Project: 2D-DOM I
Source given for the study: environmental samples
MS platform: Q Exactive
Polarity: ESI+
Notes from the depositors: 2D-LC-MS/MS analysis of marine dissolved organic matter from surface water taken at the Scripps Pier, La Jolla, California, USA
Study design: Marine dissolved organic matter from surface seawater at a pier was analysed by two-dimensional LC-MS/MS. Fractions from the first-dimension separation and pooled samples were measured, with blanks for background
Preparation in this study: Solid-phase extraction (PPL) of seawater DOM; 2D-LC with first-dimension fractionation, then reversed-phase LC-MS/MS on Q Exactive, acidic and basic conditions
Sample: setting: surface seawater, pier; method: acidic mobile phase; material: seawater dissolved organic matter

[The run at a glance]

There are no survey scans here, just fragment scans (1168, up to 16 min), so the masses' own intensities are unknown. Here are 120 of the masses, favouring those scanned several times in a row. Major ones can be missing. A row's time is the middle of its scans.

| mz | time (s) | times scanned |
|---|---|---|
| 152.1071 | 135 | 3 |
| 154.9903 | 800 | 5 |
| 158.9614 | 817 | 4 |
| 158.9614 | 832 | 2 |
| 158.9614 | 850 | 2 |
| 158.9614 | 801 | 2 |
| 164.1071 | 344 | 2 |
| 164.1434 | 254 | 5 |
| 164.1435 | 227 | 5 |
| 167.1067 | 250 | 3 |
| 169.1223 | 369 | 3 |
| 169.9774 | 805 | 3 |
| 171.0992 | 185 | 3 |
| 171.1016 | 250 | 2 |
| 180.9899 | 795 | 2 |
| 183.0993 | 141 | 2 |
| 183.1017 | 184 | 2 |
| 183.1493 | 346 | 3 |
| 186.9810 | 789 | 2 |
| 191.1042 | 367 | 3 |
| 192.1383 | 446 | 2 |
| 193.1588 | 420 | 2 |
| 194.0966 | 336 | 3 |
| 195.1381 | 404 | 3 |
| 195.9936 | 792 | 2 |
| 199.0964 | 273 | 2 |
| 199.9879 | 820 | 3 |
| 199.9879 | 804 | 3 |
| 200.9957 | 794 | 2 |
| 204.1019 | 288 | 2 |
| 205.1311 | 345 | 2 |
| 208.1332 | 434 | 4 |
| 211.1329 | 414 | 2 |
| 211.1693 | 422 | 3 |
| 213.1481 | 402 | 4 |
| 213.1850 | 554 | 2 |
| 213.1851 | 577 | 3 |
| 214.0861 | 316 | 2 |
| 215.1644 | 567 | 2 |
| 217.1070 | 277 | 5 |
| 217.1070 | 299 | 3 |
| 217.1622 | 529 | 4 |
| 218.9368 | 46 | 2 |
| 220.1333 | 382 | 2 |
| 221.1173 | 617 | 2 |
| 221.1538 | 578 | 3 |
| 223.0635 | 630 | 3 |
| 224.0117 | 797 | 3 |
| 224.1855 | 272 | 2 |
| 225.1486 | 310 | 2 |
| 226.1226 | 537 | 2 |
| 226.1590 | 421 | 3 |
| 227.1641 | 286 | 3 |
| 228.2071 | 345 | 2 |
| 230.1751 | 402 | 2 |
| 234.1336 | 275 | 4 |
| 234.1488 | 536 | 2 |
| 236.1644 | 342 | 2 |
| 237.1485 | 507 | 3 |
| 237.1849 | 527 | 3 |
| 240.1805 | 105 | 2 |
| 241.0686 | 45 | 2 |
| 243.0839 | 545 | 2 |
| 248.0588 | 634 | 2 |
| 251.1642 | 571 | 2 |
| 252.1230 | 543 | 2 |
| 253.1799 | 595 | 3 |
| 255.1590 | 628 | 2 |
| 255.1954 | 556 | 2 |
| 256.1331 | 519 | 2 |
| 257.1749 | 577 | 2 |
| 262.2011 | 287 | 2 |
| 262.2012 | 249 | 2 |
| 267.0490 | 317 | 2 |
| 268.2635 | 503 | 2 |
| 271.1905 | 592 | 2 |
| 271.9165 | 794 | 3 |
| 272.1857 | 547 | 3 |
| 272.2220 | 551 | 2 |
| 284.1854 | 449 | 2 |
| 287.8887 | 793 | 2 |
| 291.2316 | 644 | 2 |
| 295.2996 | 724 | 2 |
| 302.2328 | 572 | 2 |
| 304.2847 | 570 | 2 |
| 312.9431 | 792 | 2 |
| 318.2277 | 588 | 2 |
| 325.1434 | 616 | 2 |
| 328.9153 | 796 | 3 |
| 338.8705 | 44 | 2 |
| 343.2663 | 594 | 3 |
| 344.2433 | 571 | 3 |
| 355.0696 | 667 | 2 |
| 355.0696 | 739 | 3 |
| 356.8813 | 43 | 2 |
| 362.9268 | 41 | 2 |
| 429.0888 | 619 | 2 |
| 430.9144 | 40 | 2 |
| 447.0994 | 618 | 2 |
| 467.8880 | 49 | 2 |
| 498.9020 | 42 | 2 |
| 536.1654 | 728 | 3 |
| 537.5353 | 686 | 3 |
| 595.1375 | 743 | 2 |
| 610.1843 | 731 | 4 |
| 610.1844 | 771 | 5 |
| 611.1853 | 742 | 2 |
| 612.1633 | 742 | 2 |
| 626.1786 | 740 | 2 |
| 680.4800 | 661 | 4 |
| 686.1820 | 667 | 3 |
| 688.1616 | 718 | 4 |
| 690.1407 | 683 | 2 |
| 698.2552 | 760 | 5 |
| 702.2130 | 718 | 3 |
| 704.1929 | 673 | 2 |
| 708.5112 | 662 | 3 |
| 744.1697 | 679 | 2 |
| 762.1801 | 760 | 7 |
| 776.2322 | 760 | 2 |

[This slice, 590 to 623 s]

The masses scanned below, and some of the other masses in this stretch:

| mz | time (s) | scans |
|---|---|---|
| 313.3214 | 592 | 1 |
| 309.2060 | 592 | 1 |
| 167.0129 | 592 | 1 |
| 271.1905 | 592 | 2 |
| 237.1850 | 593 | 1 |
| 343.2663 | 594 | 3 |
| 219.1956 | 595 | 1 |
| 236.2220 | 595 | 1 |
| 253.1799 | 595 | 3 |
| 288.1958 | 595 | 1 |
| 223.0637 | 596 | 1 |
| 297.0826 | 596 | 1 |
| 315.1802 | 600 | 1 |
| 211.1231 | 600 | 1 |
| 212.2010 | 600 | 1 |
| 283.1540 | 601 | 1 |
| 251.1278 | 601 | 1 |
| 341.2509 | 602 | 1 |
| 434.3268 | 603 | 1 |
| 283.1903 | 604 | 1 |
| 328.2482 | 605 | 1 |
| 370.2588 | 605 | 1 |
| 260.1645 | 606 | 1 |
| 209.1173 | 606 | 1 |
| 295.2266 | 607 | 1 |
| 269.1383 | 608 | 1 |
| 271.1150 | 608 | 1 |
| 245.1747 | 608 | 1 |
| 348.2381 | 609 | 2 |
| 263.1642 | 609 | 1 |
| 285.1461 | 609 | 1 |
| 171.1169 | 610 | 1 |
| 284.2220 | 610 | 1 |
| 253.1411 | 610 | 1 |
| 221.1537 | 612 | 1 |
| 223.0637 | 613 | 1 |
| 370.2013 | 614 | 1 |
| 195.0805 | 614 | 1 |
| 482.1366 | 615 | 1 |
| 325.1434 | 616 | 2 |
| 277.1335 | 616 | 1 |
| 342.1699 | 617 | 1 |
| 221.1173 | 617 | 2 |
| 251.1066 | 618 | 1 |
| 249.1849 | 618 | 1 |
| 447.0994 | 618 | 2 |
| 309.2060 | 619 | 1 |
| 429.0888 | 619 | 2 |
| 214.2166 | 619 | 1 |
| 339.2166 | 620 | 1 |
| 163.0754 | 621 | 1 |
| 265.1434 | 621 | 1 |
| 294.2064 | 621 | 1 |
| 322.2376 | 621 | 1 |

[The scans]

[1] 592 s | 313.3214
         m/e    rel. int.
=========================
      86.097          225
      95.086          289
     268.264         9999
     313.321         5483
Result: Likely N-[3-(dimethylamino)propyl]tetradecanamide, CCCCCCCCCCCCCC(=O)NCCCN(C)C or a close isomer (C19H40N2O, [M+H]+). Likely class: Fatty Acyls.
Annotated peaks: m/z 268.264 C17H34NO+; m/z 313.321 C19H41N2O+ (precursor)

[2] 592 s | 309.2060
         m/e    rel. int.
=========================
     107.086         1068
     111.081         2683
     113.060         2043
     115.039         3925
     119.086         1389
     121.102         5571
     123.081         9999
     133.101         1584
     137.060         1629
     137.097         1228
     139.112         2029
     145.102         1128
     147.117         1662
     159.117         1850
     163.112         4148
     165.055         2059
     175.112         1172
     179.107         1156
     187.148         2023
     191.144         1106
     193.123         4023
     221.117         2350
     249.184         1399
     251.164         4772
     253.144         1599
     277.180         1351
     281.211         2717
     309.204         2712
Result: Best ion formula, uncertain: C18H29O4+.
Annotated peaks: m/z 107.086 C8H11+; m/z 111.081 C7H11O+; m/z 113.060 C6H9O2+; m/z 115.039 C5H7O3+; m/z 119.086 C9H11+; m/z 121.102 C9H13+; m/z 123.081 C8H11O+; m/z 133.101 C10H13+; m/z 137.060 C8H9O2+; m/z 137.097 C9H13O+; m/z 139.112 C9H15O+; m/z 145.102 C11H13+; m/z 147.117 C11H15+; m/z 159.117 C12H15+; m/z 163.112 C11H15O+; m/z 165.055 C9H9O3+; m/z 175.112 C12H15O+; m/z 179.107 C11H15O2+; m/z 187.148 C14H19+; m/z 191.144 C13H19O+; m/z 193.123 C12H17O2+; m/z 221.117 C13H17O3+; m/z 251.164 C15H23O3+; m/z 253.144 C14H21O4+; m/z 277.180 C17H25O3+; m/z 309.204 C18H29O4+ (precursor)

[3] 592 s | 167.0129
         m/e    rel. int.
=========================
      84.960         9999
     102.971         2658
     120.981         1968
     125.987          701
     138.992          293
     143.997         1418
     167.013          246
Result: Reads as inorganic or metal-containing ion.

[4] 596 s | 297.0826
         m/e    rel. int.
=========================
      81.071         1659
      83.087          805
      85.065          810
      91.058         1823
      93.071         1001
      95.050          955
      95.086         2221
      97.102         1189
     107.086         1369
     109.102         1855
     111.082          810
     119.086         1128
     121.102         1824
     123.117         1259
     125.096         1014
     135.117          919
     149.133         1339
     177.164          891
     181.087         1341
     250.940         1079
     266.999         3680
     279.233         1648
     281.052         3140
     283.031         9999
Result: Reads as metal adduct ion.

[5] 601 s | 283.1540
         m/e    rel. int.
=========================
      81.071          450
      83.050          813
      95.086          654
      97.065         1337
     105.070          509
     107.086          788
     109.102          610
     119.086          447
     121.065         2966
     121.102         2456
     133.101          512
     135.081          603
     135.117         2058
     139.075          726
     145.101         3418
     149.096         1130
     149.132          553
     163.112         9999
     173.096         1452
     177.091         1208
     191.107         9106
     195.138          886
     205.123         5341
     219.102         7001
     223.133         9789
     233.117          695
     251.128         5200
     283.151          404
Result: C15H23O5+; most likely C15H22O5 as [M+H]+. No structure assigned.
Annotated peaks: m/z 81.071 C6H9+; m/z 83.050 C5H7O+; m/z 95.086 C7H11+; m/z 97.065 C6H9O+; m/z 105.070 C8H9+; m/z 107.086 C8H11+; m/z 109.102 C8H13+; m/z 119.086 C9H11+; m/z 121.065 C8H9O+; m/z 121.102 C9H13+; m/z 133.101 C10H13+; m/z 135.081 C9H11O+; m/z 135.117 C10H15+; m/z 139.075 C8H11O2+; m/z 145.101 C11H13+; m/z 149.096 C10H13O+; m/z 149.132 C11H17+; m/z 163.112 C11H15O+; m/z 173.096 C12H13O+; m/z 177.091 C11H13O2+; m/z 191.107 C12H15O2+; m/z 195.138 C12H19O2+; m/z 205.123 C13H17O2+; m/z 219.102 C13H15O3+; m/z 223.133 C13H19O3+; m/z 233.117 C14H17O3+; m/z 251.128 C14H19O4+; m/z 283.151 C15H23O5+ (precursor)

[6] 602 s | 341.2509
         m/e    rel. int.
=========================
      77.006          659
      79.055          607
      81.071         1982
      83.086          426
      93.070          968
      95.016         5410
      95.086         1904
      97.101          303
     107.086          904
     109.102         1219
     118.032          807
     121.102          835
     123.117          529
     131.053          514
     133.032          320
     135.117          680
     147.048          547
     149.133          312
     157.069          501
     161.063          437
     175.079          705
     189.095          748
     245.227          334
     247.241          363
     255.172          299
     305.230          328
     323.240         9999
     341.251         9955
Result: Precursor loses H2O to 323.240. Ranked ion formulas (unconfirmed): C20H37O2S+ 0.68. If C20H37O2S+: peaks explained: 323.240 C20H35OS+, 189.095 C9H17O2S+, 175.079 C8H15O2S+, 161.063 C7H13O2S+, 157.069 C8H13OS+, 147.048 C6H11O2S+, 135.117 C10H15+, 131.053 C6H11OS+, 123.117 C9H15+, 121.102 C9H13+, 109.102 C8H13+, 107.086 C8H11+, 95.086 C7H11+, 95.016 C2H7O2S+, 93.070 C7H9+, 83.086 C6H11+, 81.071 C6H9+, 79.055 C6H7+, 77.006 C2H5OS+. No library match.

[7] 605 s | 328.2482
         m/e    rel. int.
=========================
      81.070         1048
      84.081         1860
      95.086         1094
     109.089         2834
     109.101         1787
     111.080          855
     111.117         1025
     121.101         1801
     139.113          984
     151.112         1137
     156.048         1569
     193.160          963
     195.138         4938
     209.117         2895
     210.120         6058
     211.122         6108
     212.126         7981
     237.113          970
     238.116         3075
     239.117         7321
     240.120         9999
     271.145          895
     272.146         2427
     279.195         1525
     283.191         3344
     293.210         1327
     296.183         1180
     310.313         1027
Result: The ion is C18H34NO4+. A better scan would help confirm this.

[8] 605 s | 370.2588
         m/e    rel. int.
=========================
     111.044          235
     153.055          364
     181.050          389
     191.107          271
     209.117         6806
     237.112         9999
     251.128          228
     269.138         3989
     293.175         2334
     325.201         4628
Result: Best ion formula, uncertain: C20H36NO5+.
Annotated peaks: m/z 209.117 C12H17O3+; m/z 269.138 C14H21O5+; m/z 293.175 C17H25O4+; m/z 325.201 C18H29O5+

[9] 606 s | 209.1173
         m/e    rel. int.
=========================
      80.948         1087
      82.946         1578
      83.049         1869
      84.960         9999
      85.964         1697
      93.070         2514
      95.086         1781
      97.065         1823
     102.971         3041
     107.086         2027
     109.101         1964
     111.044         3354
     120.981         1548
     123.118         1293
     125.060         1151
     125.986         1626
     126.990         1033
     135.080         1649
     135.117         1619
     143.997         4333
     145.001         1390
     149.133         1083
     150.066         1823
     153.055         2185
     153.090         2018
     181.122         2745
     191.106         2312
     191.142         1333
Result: The ion is C12H17O3+. A better scan would help confirm this.

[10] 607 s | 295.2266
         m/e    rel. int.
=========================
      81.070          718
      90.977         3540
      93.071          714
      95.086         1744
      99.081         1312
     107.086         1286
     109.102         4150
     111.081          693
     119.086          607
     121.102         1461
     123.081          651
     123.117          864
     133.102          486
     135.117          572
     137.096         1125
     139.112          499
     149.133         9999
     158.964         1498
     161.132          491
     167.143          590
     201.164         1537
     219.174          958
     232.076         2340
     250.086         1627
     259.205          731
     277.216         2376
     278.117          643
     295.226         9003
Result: Precursor loses H2O to 277.216. Fragments with one fitting formula: 167.143 C11H19O+, 149.133 C11H17+, 137.096 C9H13O+, 135.117 C10H15+, 123.117 C9H15+, 123.081 C8H11O+, 121.102 C9H13+, 119.086 C9H11+, 111.081 C7H11O+, 109.102 C8H13+, 107.086 C8H11+, 99.081 C6H11O+, 95.086 C7H11+, 93.071 C7H9+, 81.070 C6H9+. No formula scored well. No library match.

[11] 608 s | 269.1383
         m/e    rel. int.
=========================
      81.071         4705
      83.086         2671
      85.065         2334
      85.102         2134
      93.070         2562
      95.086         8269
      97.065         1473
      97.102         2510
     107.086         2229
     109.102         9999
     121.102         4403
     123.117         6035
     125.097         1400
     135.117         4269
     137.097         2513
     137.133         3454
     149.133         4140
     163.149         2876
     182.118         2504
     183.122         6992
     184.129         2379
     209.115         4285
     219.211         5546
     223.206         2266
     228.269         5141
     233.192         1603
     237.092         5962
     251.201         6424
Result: Best ion formula, uncertain: C14H21O5+.
Annotated peaks: m/z 81.071 C6H9+; m/z 83.086 C6H11+; m/z 85.065 C5H9O+; m/z 85.102 C6H13+; m/z 93.070 C7H9+; m/z 95.086 C7H11+; m/z 97.065 C6H9O+; m/z 97.102 C7H13+; m/z 107.086 C8H11+; m/z 109.102 C8H13+; m/z 121.102 C9H13+; m/z 123.117 C9H15+; m/z 125.097 C8H13O+; m/z 135.117 C10H15+; m/z 137.097 C9H13O+; m/z 137.133 C10H17+; m/z 149.133 C11H17+; m/z 163.149 C12H19+

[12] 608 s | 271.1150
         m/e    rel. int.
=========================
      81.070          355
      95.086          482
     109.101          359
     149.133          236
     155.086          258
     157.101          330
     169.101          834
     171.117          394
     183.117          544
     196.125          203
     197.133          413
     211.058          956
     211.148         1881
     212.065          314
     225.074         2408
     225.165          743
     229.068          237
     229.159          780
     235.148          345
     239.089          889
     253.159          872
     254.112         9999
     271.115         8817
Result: Precursor loses C2H6O to 225.074. Ranked ion formulas (unconfirmed): C17H19OS+ 0.56. If C17H19OS+: fragments: 239.089 C16H15S+, 225.074 C15H13S+, 211.148 C16H19+, 211.058 C14H11S+, 197.133 C15H17+, 183.117 C14H15+, 169.101 C13H13+, 95.086 C7H11+. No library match.

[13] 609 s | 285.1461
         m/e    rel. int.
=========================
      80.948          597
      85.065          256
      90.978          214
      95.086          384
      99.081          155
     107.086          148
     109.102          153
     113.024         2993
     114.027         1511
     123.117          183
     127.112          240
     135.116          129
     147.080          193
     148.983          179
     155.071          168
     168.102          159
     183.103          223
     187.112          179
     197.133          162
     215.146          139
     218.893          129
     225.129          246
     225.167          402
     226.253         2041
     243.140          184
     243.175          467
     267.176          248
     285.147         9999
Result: The ion is C16H22NaO3+. Another ion of the same compound would help confirm this.

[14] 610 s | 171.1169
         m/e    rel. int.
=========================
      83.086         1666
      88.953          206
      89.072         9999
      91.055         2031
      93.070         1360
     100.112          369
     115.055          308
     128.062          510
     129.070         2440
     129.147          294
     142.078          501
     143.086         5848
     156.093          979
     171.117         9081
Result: Best ion formula, uncertain: C13H15+.
Annotated peaks: m/z 83.086 C6H11+; m/z 91.055 C7H7+; m/z 93.070 C7H9+; m/z 129.070 C10H9+; m/z 143.086 C11H11+; m/z 171.117 C13H15+ (precursor)

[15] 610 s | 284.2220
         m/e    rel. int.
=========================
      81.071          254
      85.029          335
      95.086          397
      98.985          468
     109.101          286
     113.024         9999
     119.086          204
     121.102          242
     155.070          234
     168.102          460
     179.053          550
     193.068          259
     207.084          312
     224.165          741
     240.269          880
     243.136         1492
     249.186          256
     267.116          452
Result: Best ion formula, uncertain: C16H30NO3+.
Annotated peaks: m/z 113.024 C5H5O3+; m/z 168.102 C9H14NO2+; m/z 224.165 C13H22NO2+

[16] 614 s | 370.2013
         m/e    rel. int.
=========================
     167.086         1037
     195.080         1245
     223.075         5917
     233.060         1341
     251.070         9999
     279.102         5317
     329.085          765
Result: Best ion formula, uncertain: C22H28NO4+. Some main peaks are unassigned, so the spectrum may be mixed.

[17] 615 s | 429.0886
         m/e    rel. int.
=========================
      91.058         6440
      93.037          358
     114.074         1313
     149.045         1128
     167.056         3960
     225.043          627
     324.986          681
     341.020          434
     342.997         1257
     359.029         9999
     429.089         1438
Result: Reads as siloxane background ion.

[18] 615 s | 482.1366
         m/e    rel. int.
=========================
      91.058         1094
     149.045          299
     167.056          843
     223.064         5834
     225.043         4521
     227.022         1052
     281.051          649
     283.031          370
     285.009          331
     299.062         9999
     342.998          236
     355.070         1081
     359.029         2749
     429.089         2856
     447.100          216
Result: Reads as siloxane background ion.

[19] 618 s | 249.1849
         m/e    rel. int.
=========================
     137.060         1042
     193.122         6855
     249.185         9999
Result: Likely 3',5'-Bis(tert-butyl)-4'-hydroxyacetophenone, CC(=O)c1cc(C(C)(C)C)c(O)c(C(C)(C)C)c1 (C16H24O2, [M+H]+).
Annotated peaks: m/z 137.060 C8H9O2+; m/z 193.122 C12H17O2+ (*c1cc(C(C)=O)cc(C(C)(C)C)c1O); m/z 249.185 C16H25O2+ (precursor)
Candidates for C16H24O2 [M+H]+, with the chance of each: 3',5'-Bis(tert-butyl)-4'-hydroxyacetophenone, CC(=O)c1cc(C(C)(C)C)c(O)c(C(C)(C)C)c1, p=86%; 1-(3,5-dibutyl-4-hydroxyphenyl)ethanone, CCCCc1cc(C(C)=O)cc(CCCC)c1O, p=4%; other, p=10%

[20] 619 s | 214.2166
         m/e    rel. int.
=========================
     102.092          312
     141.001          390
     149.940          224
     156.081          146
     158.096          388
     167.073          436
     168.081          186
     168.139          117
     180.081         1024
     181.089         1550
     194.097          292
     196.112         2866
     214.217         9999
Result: Best ion formula, uncertain: C13H28NO+. This spectrum alone may not be enough to confirm it.

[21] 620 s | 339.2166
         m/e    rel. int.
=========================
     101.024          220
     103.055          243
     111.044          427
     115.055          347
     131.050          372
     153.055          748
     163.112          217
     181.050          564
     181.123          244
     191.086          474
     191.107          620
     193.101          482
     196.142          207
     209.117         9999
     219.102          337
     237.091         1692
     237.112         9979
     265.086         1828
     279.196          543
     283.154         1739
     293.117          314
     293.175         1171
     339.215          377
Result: C19H31O5+; most likely C19H30O5 as [M+H]+. No structure assigned.
Annotated peaks: m/z 111.044 C6H7O2+; m/z 153.055 C8H9O3+; m/z 181.050 C9H9O4+; m/z 191.107 C12H15O2+; m/z 209.117 C12H17O3+; m/z 237.112 C13H17O4+; m/z 279.196 C17H27O3+; m/z 283.154 C15H23O5+; m/z 293.175 C17H25O4+; m/z 339.215 C19H31O5+ (precursor)

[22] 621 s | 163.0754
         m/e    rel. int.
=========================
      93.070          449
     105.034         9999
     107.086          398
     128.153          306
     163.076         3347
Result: C10H11O2+; most likely C10H10O2 as [M+H]+. No structure assigned.
Annotated peaks: m/z 93.070 C7H9+; m/z 105.034 C7H5O+; m/z 163.076 C10H11O2+ (precursor)
Candidates for C10H10O2 [M+H]+, with the chance of each: 5-methylidene-4-oxatricyclo[5.2.1.02,6]dec-8-en-3-one, C=C1OC(=O)C2C3C=CC(C3)C12, p=28%; Allyl benzoate, C=CCOC(=O)c1ccccc1, p=15%; Benzoylacetone, CC(=O)CC(=O)c1ccccc1, p=8%; other, p=49%

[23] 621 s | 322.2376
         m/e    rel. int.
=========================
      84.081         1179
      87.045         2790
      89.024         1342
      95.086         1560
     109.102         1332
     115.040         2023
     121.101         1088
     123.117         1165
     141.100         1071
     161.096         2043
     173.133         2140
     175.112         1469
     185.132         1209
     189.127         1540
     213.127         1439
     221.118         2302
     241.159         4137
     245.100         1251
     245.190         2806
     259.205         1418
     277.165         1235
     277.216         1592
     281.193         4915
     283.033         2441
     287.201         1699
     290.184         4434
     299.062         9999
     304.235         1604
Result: C19H32NO3+; most likely C19H28O3 as [M+NH4]+. No structure assigned.
Annotated peaks: m/z 87.045 C4H7O2+; m/z 89.024 C3H5O3+; m/z 95.086 C7H11+; m/z 109.102 C8H13+; m/z 115.040 C5H7O3+; m/z 121.101 C9H13+; m/z 123.117 C9H15+; m/z 161.096 C11H13O+; m/z 173.133 C13H17+; m/z 175.112 C12H15O+; m/z 189.127 C13H17O+; m/z 221.118 C13H17O3+; m/z 241.159 C17H21O+; m/z 245.190 C17H25O+; m/z 259.205 C18H27O+; m/z 277.216 C18H29O2+; m/z 287.201 C19H27O2+

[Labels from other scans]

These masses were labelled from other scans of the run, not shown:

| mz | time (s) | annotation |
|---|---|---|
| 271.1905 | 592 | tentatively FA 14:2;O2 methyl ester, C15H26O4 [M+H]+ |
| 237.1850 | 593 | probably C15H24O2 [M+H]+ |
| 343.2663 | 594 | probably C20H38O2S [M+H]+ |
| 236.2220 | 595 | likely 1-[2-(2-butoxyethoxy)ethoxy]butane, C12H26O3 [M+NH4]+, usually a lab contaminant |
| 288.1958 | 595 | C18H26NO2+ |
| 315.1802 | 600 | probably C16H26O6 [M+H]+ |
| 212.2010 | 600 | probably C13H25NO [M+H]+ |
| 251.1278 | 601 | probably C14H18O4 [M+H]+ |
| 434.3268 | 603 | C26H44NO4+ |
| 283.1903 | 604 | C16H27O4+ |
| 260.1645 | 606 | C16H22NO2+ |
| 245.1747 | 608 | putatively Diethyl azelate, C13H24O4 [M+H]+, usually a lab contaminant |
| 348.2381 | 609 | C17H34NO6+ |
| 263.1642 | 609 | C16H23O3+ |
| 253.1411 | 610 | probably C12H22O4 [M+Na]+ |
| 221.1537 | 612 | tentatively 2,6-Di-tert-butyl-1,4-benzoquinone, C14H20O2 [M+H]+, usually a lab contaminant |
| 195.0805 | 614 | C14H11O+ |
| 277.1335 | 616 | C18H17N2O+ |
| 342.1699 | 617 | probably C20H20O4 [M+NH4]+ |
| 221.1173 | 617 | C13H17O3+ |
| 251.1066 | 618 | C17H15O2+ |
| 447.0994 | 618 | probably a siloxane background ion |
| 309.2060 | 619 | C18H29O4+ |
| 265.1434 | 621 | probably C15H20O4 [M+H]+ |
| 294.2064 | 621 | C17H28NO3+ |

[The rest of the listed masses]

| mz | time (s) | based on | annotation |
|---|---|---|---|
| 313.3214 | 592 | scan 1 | likely N-[3-(dimethylamino)propyl]tetradecanamide or an isomer, C19H40N2O [M+H]+, usually a lab contaminant |
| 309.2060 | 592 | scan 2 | tentatively C18H29O4+ |
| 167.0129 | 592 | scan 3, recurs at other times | probably an inorganic or metal-containing ion (perhaps background, or a peak's tail) |
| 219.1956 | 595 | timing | probably [M+H]+ of the molecule that gives 236.2220 (likely 1-[2-(2-butoxyethoxy)ethoxy]butane), usually a lab contaminant |
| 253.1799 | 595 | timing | probably [M+H-H2O]+ of the molecule that gives 271.1905 (tentatively FA 14:2;O2 methyl ester) |
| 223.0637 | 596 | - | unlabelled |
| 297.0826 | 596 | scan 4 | probably a metal adduct ion |
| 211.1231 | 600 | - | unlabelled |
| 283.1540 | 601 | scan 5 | probably C15H22O5 [M+H]+ |
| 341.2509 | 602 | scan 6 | unlabelled |
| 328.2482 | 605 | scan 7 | probably C18H34NO4+ |
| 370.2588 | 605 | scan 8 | tentatively C20H36NO5+ |
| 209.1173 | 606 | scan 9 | probably C12H17O3+ |
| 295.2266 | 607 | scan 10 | unlabelled |
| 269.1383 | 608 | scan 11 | tentatively C14H21O5+ |
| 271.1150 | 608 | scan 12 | unlabelled |
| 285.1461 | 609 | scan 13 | probably C16H22NaO3+ |
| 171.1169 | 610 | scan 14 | tentatively C13H15+ |
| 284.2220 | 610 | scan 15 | tentatively C16H30NO3+ |
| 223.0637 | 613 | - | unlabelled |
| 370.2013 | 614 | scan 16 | tentatively C22H28NO4+ (the spectrum may be mixed) |
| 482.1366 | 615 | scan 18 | probably a siloxane background ion |
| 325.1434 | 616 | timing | probably [M+H]+ of the molecule that gives 342.1699 (C20H20O4) |
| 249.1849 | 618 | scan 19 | likely 3',5'-Bis(tert-butyl)-4'-hydroxyacetophenone, C16H24O2 [M+H]+, usually a lab contaminant |
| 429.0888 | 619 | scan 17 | probably a siloxane background ion |
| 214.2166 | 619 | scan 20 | tentatively C13H28NO+ |
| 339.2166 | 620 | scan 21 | probably C19H30O5 [M+H]+ |
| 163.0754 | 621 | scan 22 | probably C10H10O2 [M+H]+ |
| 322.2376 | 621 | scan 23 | probably C19H28O3 [M+NH4]+ |

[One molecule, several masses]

- At 592 s, 2 masses probably come from one molecule, tentatively FA 14:2;O2 methyl ester (C15H26O4): 271.1905 [M+H]+ and 253.1799 [M+H-H2O]+.
- At 595 s, 2 masses probably come from one molecule, likely 1-[2-(2-butoxyethoxy)ethoxy]butane (C12H26O3), usually a lab contaminant: 236.2220 [M+NH4]+ and 219.1956 [M+H]+.
- At 617 s, 2 masses probably come from one molecule, C20H20O4: 342.1699 [M+NH4]+ and 325.1434 [M+H]+.